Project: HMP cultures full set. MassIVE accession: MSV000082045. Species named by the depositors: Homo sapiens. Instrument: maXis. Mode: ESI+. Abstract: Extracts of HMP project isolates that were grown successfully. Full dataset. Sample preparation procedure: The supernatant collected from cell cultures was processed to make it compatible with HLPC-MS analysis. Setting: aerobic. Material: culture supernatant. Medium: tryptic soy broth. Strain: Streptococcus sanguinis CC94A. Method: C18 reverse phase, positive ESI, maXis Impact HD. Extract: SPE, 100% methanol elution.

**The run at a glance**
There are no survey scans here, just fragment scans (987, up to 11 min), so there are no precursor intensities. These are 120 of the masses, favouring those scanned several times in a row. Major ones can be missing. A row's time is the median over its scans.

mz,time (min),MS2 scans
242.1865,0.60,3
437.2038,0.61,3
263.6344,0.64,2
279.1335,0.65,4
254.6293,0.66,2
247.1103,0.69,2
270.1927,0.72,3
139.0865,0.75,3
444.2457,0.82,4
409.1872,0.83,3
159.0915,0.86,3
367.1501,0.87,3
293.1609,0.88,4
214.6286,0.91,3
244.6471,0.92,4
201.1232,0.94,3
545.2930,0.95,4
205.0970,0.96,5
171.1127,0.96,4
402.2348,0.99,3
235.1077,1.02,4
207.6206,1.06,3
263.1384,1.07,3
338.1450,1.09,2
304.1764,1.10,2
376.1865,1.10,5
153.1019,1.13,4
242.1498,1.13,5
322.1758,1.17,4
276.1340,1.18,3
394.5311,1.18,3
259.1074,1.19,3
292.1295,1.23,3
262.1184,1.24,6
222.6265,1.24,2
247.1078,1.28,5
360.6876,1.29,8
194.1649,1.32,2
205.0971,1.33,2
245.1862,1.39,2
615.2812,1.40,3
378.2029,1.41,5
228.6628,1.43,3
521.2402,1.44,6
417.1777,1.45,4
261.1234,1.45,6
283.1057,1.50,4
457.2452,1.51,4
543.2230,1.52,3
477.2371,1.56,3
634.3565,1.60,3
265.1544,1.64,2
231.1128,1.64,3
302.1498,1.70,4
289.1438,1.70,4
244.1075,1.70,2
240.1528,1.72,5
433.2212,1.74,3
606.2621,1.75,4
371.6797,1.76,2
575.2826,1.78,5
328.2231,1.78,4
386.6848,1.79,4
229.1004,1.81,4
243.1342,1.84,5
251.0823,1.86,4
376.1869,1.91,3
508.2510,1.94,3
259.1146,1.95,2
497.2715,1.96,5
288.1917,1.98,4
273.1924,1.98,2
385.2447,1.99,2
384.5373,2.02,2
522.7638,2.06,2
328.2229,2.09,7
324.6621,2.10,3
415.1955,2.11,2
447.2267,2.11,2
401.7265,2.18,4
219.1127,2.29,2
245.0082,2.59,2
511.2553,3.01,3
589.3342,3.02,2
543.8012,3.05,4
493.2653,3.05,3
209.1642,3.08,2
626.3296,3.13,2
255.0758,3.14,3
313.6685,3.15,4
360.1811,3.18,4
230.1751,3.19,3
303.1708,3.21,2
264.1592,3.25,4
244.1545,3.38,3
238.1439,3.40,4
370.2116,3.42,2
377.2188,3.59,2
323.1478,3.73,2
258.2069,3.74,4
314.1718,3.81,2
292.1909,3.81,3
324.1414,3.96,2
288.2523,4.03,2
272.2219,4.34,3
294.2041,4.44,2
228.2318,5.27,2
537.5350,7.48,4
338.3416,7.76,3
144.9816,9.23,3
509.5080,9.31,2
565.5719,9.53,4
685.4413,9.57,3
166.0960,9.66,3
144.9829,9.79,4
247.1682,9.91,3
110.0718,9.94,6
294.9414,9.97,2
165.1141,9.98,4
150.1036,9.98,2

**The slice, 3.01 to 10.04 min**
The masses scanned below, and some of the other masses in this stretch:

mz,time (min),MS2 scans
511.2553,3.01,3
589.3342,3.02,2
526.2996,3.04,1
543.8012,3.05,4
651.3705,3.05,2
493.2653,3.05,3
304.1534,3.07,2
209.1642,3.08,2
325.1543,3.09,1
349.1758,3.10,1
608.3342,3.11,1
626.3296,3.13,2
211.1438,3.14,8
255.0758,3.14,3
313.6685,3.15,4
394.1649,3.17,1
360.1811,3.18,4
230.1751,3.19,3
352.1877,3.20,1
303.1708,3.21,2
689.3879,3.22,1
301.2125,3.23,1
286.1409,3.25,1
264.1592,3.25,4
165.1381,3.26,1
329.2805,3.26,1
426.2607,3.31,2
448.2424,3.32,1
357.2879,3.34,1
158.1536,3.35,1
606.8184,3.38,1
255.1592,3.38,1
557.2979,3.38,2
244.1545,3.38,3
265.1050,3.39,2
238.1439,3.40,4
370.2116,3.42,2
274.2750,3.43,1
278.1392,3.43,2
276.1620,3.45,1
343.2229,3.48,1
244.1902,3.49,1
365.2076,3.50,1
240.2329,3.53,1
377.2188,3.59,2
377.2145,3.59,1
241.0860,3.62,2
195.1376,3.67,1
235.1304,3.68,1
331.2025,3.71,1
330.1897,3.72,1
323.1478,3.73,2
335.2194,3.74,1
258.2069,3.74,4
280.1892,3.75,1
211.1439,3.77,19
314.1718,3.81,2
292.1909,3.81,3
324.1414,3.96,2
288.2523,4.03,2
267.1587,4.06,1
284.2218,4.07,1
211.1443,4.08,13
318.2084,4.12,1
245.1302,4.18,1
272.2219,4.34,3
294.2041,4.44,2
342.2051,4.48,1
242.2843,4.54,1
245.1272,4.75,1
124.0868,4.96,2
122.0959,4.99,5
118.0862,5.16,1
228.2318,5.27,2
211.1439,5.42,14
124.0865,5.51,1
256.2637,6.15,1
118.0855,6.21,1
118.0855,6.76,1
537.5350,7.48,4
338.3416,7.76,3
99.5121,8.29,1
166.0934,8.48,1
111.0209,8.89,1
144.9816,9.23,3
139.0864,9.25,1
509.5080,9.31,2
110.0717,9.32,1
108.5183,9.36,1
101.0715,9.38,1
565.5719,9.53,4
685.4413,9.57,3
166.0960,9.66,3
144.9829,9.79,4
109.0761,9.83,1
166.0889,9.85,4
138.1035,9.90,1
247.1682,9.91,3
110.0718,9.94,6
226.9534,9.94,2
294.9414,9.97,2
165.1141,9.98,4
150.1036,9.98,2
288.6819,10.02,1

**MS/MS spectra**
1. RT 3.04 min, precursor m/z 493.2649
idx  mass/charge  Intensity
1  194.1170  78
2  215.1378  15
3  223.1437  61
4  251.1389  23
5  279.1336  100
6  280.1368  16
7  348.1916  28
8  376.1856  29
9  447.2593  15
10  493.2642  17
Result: Likely formula C24H36N4O7 ([M+H]+, ion C24H37N4O7+). (p = 0.87).
Assigned peaks: 194.1170 C11H16NO2+ | 215.1378 C10H19N2O3+ | 223.1437 C12H19N2O2+ | 251.1389 C13H19N2O3+ | 279.1336 C14H19N2O4+ | 348.1916 C18H26N3O4+ | 376.1856 C19H26N3O5+ | 447.2593 C23H35N4O5+ (loss of CH2O2) | 493.2642 precursor

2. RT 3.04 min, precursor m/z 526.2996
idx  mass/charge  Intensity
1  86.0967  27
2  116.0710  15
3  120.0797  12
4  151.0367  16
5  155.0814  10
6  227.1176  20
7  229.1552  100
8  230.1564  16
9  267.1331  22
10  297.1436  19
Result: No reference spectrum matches. No formula scored well. Low-mass fragments fit 116.0710 C5H10NO2+, 86.0967 C5H12N+.

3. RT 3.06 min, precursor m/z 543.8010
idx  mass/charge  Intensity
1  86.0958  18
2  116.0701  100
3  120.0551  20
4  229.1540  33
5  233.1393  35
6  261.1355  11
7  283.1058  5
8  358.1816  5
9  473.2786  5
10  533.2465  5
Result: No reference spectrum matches. No formula scored well. Low-mass fragments fit 116.0701 C5H10NO2+, 86.0958 C5H12N+.

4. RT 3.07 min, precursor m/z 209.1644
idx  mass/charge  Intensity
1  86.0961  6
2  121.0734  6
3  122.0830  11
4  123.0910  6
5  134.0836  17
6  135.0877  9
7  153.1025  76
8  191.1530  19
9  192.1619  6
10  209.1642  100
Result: Likely formula C12H20N2O ([M+H]+, ion C12H21N2O+). (p = 0.82).
Assigned peaks: 86.0961 C5H12N+ | 122.0830 C7H10N2+• | 123.0910 C7H11N2+ (loss of C5H10O) | 134.0836 C8H10N2+• | 153.1025 C8H13N2O+ (loss of C4H8) | 191.1530 C12H19N2+ (loss of H2O) | 209.1642 precursor

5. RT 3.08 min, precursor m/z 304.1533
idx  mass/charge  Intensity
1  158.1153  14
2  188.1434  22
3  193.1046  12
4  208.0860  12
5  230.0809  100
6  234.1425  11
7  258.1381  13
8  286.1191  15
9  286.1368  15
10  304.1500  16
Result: Tentative composition C17H22NO4+. (p = 0.87).
Chance of each structure for C17H21NO4 [M+H]+: Hydromorphinol, CN1CCC23c4c5ccc(O)c4OC2C(O)CCC3(O)C1C5, p=32% | Cc1ccc2c(c1)C(O)(C1COC(C)(C)CC1=O)C(=O)N2C, p=4% | something else, p=64%
Assigned peaks: 188.1434 C13H18N+ | 230.0809 C13H12NO3+ (loss of C4H10O) | 286.1191 C17H18O4+• | 304.1500 precursor

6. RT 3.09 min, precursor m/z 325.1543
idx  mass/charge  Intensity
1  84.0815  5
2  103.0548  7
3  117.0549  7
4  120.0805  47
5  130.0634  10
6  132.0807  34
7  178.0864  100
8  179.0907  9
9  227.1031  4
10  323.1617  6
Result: Likely formula C19H20N2O3 ([M+H]+, ion C19H21N2O3+). (p = 0.88).
Chance of each structure for C19H20N2O3 [M+H]+: NC(Cc1ccccc1)C(=O)N1Cc2ccccc2CC1C(=O)O, p=48% | O=C(O)C(Cc1ccccc1)NC(=O)C1Cc2ccccc2CN1, p=14% | something else, p=38%
Assigned peaks: 84.0815 C5H10N+ | 103.0548 C8H7+ | 117.0549 C5H9O3+ | 120.0805 C8H10N+ | 132.0807 C9H10N+ | 178.0864 C10H12NO2+

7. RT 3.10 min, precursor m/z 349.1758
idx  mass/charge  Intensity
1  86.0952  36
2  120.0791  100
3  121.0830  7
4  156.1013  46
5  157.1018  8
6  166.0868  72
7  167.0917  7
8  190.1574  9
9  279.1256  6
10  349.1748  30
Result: Likely formula C18H24N2O5 ([M+H]+, ion C18H25N2O5+). (p = 0.84). Class: Carboxylic acids and derivatives.
Assigned peaks: 86.0952 C5H12N+ | 156.1013 C8H14NO2+ | 166.0868 C9H12NO2+ | 190.1574 C13H20N+ | 349.1748 precursor

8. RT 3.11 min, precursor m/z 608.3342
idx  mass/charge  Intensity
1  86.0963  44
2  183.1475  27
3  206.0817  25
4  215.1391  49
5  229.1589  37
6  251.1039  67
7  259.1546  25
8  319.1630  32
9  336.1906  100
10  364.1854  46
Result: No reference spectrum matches. No formula scored well. Low-mass fragments fit 86.0963 C5H12N+.

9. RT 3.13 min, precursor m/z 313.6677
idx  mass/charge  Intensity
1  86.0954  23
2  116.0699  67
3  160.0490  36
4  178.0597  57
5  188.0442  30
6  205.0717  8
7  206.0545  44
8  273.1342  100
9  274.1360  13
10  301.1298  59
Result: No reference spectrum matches. No formula scored well. Low-mass fragments fit 86.0954 C5H12N+.

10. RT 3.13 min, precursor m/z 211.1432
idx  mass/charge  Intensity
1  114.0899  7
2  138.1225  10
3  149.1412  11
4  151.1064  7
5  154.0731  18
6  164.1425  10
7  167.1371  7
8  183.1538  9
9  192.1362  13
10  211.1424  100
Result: The ion is C11H19N2O2+. This scan alone may not settle the call.

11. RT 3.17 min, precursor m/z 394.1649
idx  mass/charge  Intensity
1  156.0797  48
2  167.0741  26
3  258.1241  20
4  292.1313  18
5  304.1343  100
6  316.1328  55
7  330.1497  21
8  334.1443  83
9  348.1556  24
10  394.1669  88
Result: Tentative composition C23H24NO5+. (p = 0.68).
Assigned peaks: 156.0797 C11H10N+ | 258.1241 C16H18O3+• | 292.1313 C19H18NO2+ | 304.1343 C20H18NO2+ (loss of C3H6O3) | 316.1328 C21H18NO2+ (loss of C2H6O3) | 330.1497 C22H20NO2+ (loss of CH2O2 + H2O) | 334.1443 C21H20NO3+ (loss of C2H4O2) | 394.1669 precursor

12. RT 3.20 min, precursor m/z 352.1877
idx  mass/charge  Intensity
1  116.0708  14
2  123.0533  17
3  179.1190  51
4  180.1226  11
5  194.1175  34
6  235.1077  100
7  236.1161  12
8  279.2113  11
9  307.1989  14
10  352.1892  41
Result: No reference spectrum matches. No formula scored well. Low-mass fragments fit 116.0708 C5H10NO2+.

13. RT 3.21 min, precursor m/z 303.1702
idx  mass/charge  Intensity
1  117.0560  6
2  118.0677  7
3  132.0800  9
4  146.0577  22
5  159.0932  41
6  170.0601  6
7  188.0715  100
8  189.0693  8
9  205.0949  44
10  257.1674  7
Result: The ion is C17H23N2O3+. This scan alone may not settle the call.

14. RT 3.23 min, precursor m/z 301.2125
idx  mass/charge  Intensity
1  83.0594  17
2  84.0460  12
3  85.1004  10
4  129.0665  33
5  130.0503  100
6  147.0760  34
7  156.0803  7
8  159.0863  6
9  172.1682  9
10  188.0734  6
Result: Tentatively Gln-C10:0, CCCCCCCCCC(=O)NC(CCC(N)=O)C(=O)O (C15H28N2O4, [M+H]+). (p = 0.63).
Chance of each structure for C15H28N2O4 [M+H]+: Gln-C10:0, CCCCCCCCCC(=O)NC(CCC(N)=O)C(=O)O, p=63% | 2-amino-5-(decanoylamino)-5-oxopentanoic acid, CCCCCCCCCC(=O)NC(=O)CCC(N)C(=O)O, p=4% | something else, p=33%
Assigned peaks: 83.0594 C4H7N2+ | 85.1004 C6H13+ | 129.0665 C5H9N2O2+ | 130.0503 C5H8NO3+ | 147.0760 C5H11N2O3+ | 156.0803 C11H10N+ | 172.1682 C10H22NO+

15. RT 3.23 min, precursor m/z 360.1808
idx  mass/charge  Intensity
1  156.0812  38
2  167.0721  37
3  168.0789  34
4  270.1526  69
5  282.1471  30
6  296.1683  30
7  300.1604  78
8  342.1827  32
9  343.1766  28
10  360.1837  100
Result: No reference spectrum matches. No formula scored well. Neutral losses: C2H4O2 to 300.1604. Low-mass fragments fit 156.0812 C11H10N+.

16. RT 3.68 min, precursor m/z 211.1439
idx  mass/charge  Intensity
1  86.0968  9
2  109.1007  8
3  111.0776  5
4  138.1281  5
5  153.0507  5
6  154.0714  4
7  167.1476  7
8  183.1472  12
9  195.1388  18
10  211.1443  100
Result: Tentative composition C11H19N2O2+.

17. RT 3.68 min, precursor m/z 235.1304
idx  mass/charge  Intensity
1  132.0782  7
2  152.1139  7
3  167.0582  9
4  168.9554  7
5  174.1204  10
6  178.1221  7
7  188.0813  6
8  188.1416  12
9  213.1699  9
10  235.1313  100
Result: The ion is C12H20NaO3+. This ion alone may not settle the call.

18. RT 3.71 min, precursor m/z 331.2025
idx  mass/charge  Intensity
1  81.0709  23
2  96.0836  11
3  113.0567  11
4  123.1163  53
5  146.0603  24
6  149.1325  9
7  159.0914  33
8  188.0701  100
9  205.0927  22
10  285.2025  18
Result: [M+H]+ of C19H26N2O3; probably Trp-C8:0, CCCCCCCC(=O)NC(Cc1c[nH]c2ccccc12)C(=O)O or a near isomer. (p = 0.75).
Chance of each structure for C19H26N2O3 [M+H]+: Trp-C8:0, CCCCCCCC(=O)NC(Cc1c[nH]c2ccccc12)C(=O)O, p=41% | 3-(1H-indol-3-yl)-2-(2-propylpentanoylamino)propanoic acid, CCCC(CCC)C(=O)NC(Cc1c[nH]c2ccccc12)C(=O)O, p=9% | something else, p=50%
Assigned peaks: 123.1163 C9H15+ | 146.0603 C9H8NO+ | 149.1325 C11H17+ | 159.0914 C10H11N2+ | 188.0701 C11H10NO2+

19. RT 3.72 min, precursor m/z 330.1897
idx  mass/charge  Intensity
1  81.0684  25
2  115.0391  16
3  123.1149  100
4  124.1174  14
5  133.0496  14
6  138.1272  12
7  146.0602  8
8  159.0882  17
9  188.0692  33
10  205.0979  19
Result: Tentative composition C16H28NO6+. This scan alone may not settle the call. Some main peaks are unassigned, so the spectrum may be mixed.

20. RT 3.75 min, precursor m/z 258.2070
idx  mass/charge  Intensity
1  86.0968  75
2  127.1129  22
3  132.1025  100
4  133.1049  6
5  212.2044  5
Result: Likely formula C14H27NO3 ([M+H]+, ion C14H28NO3+). This scan alone may not settle the call. (p = 0.91).
Chance of each structure for C14H27NO3 [M+H]+: Leu-C8:0, CCCCCCCC(=O)NC(CC(C)C)C(=O)O, p=19% | 2-(3,5-dimethylhexanoylamino)hexanoic acid, CCCCC(NC(=O)CC(C)CC(C)C)C(=O)O, p=3% | something else, p=78%
Assigned peaks: 86.0968 C5H12N+ | 132.1025 C6H14NO2+

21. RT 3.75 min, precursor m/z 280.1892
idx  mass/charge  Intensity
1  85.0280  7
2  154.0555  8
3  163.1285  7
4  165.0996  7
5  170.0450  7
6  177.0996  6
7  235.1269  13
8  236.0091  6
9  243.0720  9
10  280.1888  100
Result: Comes out with scan 20, and the two masses fit one molecule, C14H27NO3, as [M+H]+ there and [M+Na]+ here. So this ion is probably C14H27NNaO3+.

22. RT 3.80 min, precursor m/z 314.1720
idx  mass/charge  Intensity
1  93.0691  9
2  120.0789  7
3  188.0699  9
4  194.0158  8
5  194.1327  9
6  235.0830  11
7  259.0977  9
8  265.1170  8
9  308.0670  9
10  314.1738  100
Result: The ion is C17H25NNaO3+. This ion alone may not settle the call.

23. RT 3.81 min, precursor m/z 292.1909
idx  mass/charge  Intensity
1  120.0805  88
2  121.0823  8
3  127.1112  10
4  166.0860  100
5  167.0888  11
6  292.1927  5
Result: Putatively Phe-C8:0 (C17H25NO3, [M+H]+): CCCCCCCC(=O)NC(Cc1ccccc1)C(=O)O.
Assigned peaks: 120.0805 C8H10N+ phenylalanine immonium | 127.1112 C8H15O+ | 166.0860 C9H12NO2+ | 292.1927 precursor

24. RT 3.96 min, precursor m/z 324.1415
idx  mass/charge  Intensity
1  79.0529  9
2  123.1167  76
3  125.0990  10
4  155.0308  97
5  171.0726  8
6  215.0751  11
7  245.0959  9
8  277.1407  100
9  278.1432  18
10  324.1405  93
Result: Likely formula C14H23NO6 ([M+Na]+, ion C14H23NNaO6+). This scan alone may not settle the call. (p = 0.86).
Assigned peaks: 123.1167 C9H15+ | 155.0308 C5H8NaO4+ | 324.1405 precursor

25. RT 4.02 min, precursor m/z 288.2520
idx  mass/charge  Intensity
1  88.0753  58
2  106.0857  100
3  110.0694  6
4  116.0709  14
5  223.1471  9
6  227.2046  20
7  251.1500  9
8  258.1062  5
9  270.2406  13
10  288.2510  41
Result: Tentatively Lauryl diethanolamide, CCCCCCCCCCCC(=O)N(CCO)CCO or a related isomer (C16H33NO3, [M+H]+). This scan alone may not settle the call. (p = 0.56).
Assigned peaks: 88.0753 C4H10NO+ | 106.0857 C4H12NO2+ | 116.0709 C5H10NO2+ | 270.2406 C16H32NO2+ (loss of H2O) | 288.2510 precursor

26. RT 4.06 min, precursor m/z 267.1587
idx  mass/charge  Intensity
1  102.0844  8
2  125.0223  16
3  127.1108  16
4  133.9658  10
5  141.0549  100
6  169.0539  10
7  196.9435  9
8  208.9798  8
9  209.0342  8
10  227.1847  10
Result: Likely formula C15H22O4 ([M+H]+, ion C15H23O4+). (p = 0.76).
Assigned peaks: 125.0223 C6H5O3+ | 127.1108 C8H15O+ | 141.0549 C7H9O3+

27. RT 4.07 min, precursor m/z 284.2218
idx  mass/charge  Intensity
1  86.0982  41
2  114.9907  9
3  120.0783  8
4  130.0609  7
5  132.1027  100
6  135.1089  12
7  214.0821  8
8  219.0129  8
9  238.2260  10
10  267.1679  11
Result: The ion is C16H30NO3+.

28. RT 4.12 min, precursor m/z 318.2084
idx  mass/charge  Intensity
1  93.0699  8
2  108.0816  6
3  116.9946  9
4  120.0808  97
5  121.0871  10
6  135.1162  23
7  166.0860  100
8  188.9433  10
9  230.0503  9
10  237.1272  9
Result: The ion is C19H28NO3+. This scan alone may not settle the call. (p = 0.94).
Assigned peaks: 93.0699 C7H9+ | 120.0808 C8H10N+ | 135.1162 C10H15+ | 166.0860 C9H12NO2+ | 237.1272 C17H17O+

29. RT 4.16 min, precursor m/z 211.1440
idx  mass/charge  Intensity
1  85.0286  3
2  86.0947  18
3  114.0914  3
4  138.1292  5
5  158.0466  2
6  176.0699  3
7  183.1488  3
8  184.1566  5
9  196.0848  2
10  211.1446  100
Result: Likely formula C11H18N2O2 ([M+H]+, ion C11H19N2O2+).

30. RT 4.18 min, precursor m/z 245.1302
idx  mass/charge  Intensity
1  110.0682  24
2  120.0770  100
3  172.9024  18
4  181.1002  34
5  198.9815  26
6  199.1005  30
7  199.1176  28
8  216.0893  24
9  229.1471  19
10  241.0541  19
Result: The ion is C14H17N2O2+. This scan alone may not settle the call.

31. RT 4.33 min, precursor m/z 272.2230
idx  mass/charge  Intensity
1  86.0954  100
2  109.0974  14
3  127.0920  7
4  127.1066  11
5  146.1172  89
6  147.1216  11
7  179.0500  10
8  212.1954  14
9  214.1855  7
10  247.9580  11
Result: Likely formula C15H29NO3 ([M+H]+, ion C15H30NO3+). (p = 0.89).
Assigned peaks: 86.0954 C5H12N+ | 146.1172 C7H16NO2+

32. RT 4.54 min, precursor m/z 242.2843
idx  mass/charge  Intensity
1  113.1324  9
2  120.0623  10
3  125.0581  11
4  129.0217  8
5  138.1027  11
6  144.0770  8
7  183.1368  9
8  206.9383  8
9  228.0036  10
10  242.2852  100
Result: The ion is C16H36N+.

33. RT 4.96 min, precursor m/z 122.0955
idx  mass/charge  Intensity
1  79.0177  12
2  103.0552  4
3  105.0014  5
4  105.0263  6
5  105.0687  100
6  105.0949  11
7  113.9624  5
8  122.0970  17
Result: Tentative composition C8H12N+. This scan alone may not settle the call. (p = 0.90).
Assigned peaks: 105.0687 C8H9+ (loss of NH3) | 122.0970 precursor

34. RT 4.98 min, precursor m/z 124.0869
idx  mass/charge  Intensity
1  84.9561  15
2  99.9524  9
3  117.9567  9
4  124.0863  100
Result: Likely formula C6H9N3 ([M+H]+, ion C6H10N3+).

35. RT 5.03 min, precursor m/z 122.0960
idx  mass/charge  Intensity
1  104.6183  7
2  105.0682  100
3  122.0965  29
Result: The ion is C8H12N+. This scan alone may not settle the call.

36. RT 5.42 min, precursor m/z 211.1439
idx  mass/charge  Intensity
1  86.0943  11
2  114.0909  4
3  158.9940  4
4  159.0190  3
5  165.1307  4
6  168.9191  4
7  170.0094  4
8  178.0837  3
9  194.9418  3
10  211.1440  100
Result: Likely formula C11H18N2O2 ([M+H]+, ion C11H19N2O2+).

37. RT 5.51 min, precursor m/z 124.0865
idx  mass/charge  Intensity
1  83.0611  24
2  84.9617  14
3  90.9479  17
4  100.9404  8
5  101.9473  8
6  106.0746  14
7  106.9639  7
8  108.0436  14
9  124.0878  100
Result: Tentative composition C6H10N3+.

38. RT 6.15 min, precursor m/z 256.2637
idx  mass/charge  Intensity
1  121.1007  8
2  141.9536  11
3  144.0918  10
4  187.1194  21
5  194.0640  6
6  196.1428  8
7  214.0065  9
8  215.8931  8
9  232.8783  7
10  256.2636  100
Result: Tentative composition C16H34NO+. This scan alone may not settle the call.

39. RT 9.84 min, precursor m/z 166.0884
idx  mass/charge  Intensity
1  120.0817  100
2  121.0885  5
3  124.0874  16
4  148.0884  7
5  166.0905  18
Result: Tentative composition C6H16NO2S+. This scan alone may not settle the call.

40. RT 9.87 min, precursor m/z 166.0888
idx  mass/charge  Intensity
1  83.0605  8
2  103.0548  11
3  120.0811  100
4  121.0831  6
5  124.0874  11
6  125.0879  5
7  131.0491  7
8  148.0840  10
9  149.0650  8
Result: Tentative composition C6H16NO2S+. This scan alone may not settle the call.

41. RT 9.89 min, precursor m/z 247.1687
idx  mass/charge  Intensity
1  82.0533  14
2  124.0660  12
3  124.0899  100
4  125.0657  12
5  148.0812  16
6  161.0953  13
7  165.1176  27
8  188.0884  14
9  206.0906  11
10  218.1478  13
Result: Tentative composition C16H23O2+. This scan alone may not settle the call. Some main peaks are unassigned, so the spectrum may be mixed.

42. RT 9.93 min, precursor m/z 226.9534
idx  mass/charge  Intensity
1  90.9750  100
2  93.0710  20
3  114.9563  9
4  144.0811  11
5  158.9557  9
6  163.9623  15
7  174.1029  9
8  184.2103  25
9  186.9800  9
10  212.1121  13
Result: Reads as salt cluster ion. This scan alone may not settle the call. (p = 0.95)

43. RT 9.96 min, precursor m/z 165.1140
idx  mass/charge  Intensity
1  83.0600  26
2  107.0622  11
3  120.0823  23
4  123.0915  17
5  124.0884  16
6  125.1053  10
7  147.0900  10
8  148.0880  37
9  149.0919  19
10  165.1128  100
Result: The ion is C8H13N4+. This scan alone may not settle the call.

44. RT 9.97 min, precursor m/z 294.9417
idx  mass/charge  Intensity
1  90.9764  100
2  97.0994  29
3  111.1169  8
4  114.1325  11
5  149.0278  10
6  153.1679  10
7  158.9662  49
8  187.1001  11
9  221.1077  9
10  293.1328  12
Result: Reads as salt cluster ion. This scan alone may not settle the call. (p = 0.77)

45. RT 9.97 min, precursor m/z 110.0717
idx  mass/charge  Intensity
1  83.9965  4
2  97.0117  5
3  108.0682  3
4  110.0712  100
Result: Tentative composition C5H8N3+.

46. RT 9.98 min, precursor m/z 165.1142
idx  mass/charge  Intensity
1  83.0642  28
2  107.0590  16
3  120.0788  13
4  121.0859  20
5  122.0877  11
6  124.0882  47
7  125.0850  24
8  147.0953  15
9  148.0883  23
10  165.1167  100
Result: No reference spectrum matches. No formula scored well. Neutral losses: NH3 to 148.0883.

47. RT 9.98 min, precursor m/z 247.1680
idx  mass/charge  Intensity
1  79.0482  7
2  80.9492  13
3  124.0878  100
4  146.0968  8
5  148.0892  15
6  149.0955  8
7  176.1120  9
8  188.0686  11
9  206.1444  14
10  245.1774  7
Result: Tentative composition C12H19N6+. This scan alone may not settle the call.

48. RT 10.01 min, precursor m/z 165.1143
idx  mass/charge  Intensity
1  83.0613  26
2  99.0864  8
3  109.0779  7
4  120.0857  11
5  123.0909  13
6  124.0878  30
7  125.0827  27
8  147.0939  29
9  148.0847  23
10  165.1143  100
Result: The ion is C8H13N4+. This scan alone may not settle the call.

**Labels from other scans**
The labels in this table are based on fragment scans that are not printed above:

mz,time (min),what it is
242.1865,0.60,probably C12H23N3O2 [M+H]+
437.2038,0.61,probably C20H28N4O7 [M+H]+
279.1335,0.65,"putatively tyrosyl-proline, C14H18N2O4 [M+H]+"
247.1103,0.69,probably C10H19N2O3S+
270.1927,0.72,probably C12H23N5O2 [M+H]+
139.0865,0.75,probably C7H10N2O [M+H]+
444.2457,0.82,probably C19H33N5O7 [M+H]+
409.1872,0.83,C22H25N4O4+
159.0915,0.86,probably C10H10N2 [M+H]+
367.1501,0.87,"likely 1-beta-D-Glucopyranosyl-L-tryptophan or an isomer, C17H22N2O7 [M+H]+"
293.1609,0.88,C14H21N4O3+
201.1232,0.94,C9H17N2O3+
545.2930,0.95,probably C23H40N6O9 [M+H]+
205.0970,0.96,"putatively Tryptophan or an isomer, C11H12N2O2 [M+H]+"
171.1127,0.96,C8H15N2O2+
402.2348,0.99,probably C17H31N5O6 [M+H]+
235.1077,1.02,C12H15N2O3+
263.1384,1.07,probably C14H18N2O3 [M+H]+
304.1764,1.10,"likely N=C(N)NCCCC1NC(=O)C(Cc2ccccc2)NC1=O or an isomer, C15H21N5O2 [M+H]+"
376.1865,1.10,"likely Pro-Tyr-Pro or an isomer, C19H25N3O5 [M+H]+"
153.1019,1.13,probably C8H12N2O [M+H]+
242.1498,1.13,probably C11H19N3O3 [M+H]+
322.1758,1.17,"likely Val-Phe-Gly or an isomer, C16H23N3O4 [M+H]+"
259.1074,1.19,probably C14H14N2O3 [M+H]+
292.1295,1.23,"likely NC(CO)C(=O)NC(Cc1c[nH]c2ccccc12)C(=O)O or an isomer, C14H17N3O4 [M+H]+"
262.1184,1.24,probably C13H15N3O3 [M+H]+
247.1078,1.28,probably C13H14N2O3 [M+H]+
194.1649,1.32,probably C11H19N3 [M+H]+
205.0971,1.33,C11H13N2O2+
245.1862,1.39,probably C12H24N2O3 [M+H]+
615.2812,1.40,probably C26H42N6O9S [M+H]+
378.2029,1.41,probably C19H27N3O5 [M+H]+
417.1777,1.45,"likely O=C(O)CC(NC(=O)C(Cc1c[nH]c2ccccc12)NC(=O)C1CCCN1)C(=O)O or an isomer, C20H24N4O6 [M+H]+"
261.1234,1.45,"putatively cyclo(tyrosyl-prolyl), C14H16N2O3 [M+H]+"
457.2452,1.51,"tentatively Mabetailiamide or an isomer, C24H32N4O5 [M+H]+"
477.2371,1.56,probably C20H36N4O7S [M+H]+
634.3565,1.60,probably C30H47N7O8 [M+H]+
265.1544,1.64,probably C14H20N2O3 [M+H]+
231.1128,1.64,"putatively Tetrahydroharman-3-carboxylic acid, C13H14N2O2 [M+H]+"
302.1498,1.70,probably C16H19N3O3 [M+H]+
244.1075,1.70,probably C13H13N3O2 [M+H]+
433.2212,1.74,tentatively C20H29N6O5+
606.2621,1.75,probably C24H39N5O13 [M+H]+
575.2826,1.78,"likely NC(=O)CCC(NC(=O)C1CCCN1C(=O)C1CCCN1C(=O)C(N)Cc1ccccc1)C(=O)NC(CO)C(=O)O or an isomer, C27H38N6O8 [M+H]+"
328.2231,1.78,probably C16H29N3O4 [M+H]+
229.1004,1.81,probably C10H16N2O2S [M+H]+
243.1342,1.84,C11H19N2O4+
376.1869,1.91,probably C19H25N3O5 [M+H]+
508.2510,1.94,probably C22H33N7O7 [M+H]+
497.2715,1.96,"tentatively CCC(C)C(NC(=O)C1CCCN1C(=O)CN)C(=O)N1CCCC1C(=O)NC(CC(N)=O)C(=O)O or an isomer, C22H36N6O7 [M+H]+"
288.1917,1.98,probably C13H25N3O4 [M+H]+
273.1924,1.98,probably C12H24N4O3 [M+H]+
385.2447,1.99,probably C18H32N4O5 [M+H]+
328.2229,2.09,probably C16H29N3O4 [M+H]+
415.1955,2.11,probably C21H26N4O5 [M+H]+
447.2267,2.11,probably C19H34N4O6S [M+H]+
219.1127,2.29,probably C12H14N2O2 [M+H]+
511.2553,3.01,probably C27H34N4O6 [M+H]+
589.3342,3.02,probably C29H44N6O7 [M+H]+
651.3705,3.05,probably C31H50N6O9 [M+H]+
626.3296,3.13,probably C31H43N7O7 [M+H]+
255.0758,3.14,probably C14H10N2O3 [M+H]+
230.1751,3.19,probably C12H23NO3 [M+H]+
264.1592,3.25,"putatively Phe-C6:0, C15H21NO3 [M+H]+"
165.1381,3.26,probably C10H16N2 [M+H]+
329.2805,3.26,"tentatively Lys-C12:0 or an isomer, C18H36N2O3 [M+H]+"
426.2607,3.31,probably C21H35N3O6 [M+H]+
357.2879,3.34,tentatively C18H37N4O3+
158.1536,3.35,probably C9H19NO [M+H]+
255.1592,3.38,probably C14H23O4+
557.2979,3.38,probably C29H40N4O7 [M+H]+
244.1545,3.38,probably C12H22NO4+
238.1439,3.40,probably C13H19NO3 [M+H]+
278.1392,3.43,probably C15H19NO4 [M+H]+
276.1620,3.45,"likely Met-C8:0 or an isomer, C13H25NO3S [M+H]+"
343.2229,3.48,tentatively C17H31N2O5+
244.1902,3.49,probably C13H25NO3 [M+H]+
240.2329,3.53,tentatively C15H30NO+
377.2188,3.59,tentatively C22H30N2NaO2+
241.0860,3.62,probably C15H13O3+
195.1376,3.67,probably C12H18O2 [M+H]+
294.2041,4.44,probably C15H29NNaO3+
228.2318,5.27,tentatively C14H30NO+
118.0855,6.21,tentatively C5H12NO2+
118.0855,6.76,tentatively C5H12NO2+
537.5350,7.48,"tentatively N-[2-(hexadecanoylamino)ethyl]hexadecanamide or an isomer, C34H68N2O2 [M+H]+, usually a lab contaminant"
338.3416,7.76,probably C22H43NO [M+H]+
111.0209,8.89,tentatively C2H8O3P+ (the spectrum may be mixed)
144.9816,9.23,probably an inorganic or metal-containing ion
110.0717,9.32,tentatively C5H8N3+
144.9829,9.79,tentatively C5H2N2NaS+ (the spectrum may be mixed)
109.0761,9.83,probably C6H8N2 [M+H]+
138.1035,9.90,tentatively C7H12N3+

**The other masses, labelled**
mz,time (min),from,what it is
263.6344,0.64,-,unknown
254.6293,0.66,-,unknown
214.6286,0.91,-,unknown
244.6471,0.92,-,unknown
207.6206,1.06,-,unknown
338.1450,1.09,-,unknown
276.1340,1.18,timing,probably [M+NH4]+ of the molecule that gives 259.1074 (C14H14N2O3)
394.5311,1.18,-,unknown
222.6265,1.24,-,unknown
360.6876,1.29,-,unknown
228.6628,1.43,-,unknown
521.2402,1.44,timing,probably [2M+H]+ of the molecule that gives 261.1234 (putatively cyclo(tyrosyl-prolyl))
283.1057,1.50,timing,probably [M+Na]+ of the molecule that gives 261.1234 (putatively cyclo(tyrosyl-prolyl))
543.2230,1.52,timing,probably [2M+Na]+ of the molecule that gives 261.1234 (putatively cyclo(tyrosyl-prolyl))
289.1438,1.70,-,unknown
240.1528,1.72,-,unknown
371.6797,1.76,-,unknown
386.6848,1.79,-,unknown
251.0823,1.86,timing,probably [M+Na]+ of the molecule that gives 229.1004 (C10H16N2O2S)
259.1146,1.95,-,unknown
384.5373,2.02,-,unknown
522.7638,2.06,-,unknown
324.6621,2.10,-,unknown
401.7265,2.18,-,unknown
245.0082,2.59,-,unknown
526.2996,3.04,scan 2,unknown
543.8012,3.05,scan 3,unknown
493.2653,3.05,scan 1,probably C24H36N4O7 [M+H]+
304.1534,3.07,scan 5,tentatively C17H22NO4+
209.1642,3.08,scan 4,probably C12H20N2O [M+H]+
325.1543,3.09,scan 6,probably C19H20N2O3 [M+H]+
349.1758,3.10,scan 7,probably C18H24N2O5 [M+H]+
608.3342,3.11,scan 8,unknown
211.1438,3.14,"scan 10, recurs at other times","probably C11H19N2O2+ (perhaps background, or a peak's tail)"
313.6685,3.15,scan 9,unknown
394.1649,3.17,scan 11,tentatively C23H24NO5+
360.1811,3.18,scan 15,unknown
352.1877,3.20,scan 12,unknown
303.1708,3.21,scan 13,probably C17H23N2O3+
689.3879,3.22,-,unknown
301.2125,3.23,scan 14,"tentatively Gln-C10:0, C15H28N2O4 [M+H]+"
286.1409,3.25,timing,probably [M+Na]+ of the molecule that gives 264.1592 (putatively Phe-C6:0)
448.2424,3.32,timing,probably [M+Na]+ of the molecule that gives 426.2607 (C21H35N3O6)
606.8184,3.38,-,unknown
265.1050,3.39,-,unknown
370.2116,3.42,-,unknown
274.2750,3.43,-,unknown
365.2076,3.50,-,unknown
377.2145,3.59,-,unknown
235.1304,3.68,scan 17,probably C12H20NaO3+
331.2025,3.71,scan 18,"likely Trp-C8:0 or an isomer, C19H26N2O3 [M+H]+"
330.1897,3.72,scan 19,tentatively C16H28NO6+ (the spectrum may be mixed)
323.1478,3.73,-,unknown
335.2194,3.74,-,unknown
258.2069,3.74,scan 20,probably C14H27NO3 [M+H]+
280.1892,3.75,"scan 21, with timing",probably [M+Na]+ of the molecule that gives 258.2069 (C14H27NO3)
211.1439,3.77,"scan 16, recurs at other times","tentatively C11H19N2O2+ (perhaps background, or a peak's tail)"
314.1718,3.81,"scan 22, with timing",probably [M+Na]+ of the molecule that gives 292.1909 (putatively Phe-C8:0)
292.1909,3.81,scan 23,"putatively Phe-C8:0, C17H25NO3 [M+H]+"
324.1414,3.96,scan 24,probably C14H23NO6 [M+Na]+
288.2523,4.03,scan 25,"tentatively Lauryl diethanolamide or an isomer, C16H33NO3 [M+H]+, usually a lab contaminant"
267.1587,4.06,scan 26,probably C15H22O4 [M+H]+
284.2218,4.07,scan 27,probably C16H30NO3+
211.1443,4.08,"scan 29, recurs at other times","probably C11H18N2O2 [M+H]+ (perhaps background, or a peak's tail)"
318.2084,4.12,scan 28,probably C19H28NO3+
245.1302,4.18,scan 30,probably C14H17N2O2+
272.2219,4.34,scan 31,probably C15H29NO3 [M+H]+
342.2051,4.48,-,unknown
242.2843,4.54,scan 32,probably C16H36N+
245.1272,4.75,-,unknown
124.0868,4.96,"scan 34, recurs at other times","probably C6H9N3 [M+H]+ (perhaps background, or a peak's tail)"
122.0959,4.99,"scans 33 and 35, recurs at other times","tentatively C8H12N+ (perhaps background, or a peak's tail)"
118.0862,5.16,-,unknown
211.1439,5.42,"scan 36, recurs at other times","probably C11H18N2O2 [M+H]+ (perhaps background, or a peak's tail)"
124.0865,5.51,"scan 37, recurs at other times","tentatively C6H10N3+ (perhaps background, or a peak's tail)"
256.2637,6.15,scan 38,tentatively C16H34NO+
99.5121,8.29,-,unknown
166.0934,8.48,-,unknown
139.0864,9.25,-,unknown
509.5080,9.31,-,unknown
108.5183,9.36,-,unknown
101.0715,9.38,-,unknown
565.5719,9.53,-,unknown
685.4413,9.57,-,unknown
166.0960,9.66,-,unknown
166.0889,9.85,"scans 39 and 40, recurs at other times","tentatively C6H16NO2S+ (perhaps background, or a peak's tail)"
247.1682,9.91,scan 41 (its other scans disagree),tentatively C16H23O2+ (the spectrum may be mixed)
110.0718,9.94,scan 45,tentatively C5H8N3+
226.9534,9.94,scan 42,probably a salt cluster ion
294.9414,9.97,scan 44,probably a salt cluster ion
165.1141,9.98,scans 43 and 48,probably C8H13N4+
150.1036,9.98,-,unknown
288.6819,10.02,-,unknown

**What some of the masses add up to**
- At 1.19 min, 2 masses probably come from one molecule, C14H14N2O3: 259.1074 [M+H]+ and 276.1340 [M+NH4]+.
- At 1.45 min, 4 masses probably come from one molecule, putatively cyclo(tyrosyl-prolyl) (C14H16N2O3): 261.1234 [M+H]+, 283.1057 [M+Na]+, 521.2402 [2M+H]+ and 543.2230 [2M+Na]+.
- At 1.81 min, 2 masses probably come from one molecule, C10H16N2O2S: 229.1004 [M+H]+ and 251.0823 [M+Na]+.
- At 3.25 min, 2 masses probably come from one molecule, putatively Phe-C6:0 (C15H21NO3): 264.1592 [M+H]+ and 286.1409 [M+Na]+.
- At 3.31 min, 2 masses probably come from one molecule, C21H35N3O6: 426.2607 [M+H]+ and 448.2424 [M+Na]+.
- At 3.74 min, 2 masses probably come from one molecule, C14H27NO3: 258.2069 [M+H]+ and 280.1892 [M+Na]+.
- At 3.81 min, 2 masses probably come from one molecule, putatively Phe-C8:0 (C17H25NO3): 292.1909 [M+H]+ and 314.1718 [M+Na]+.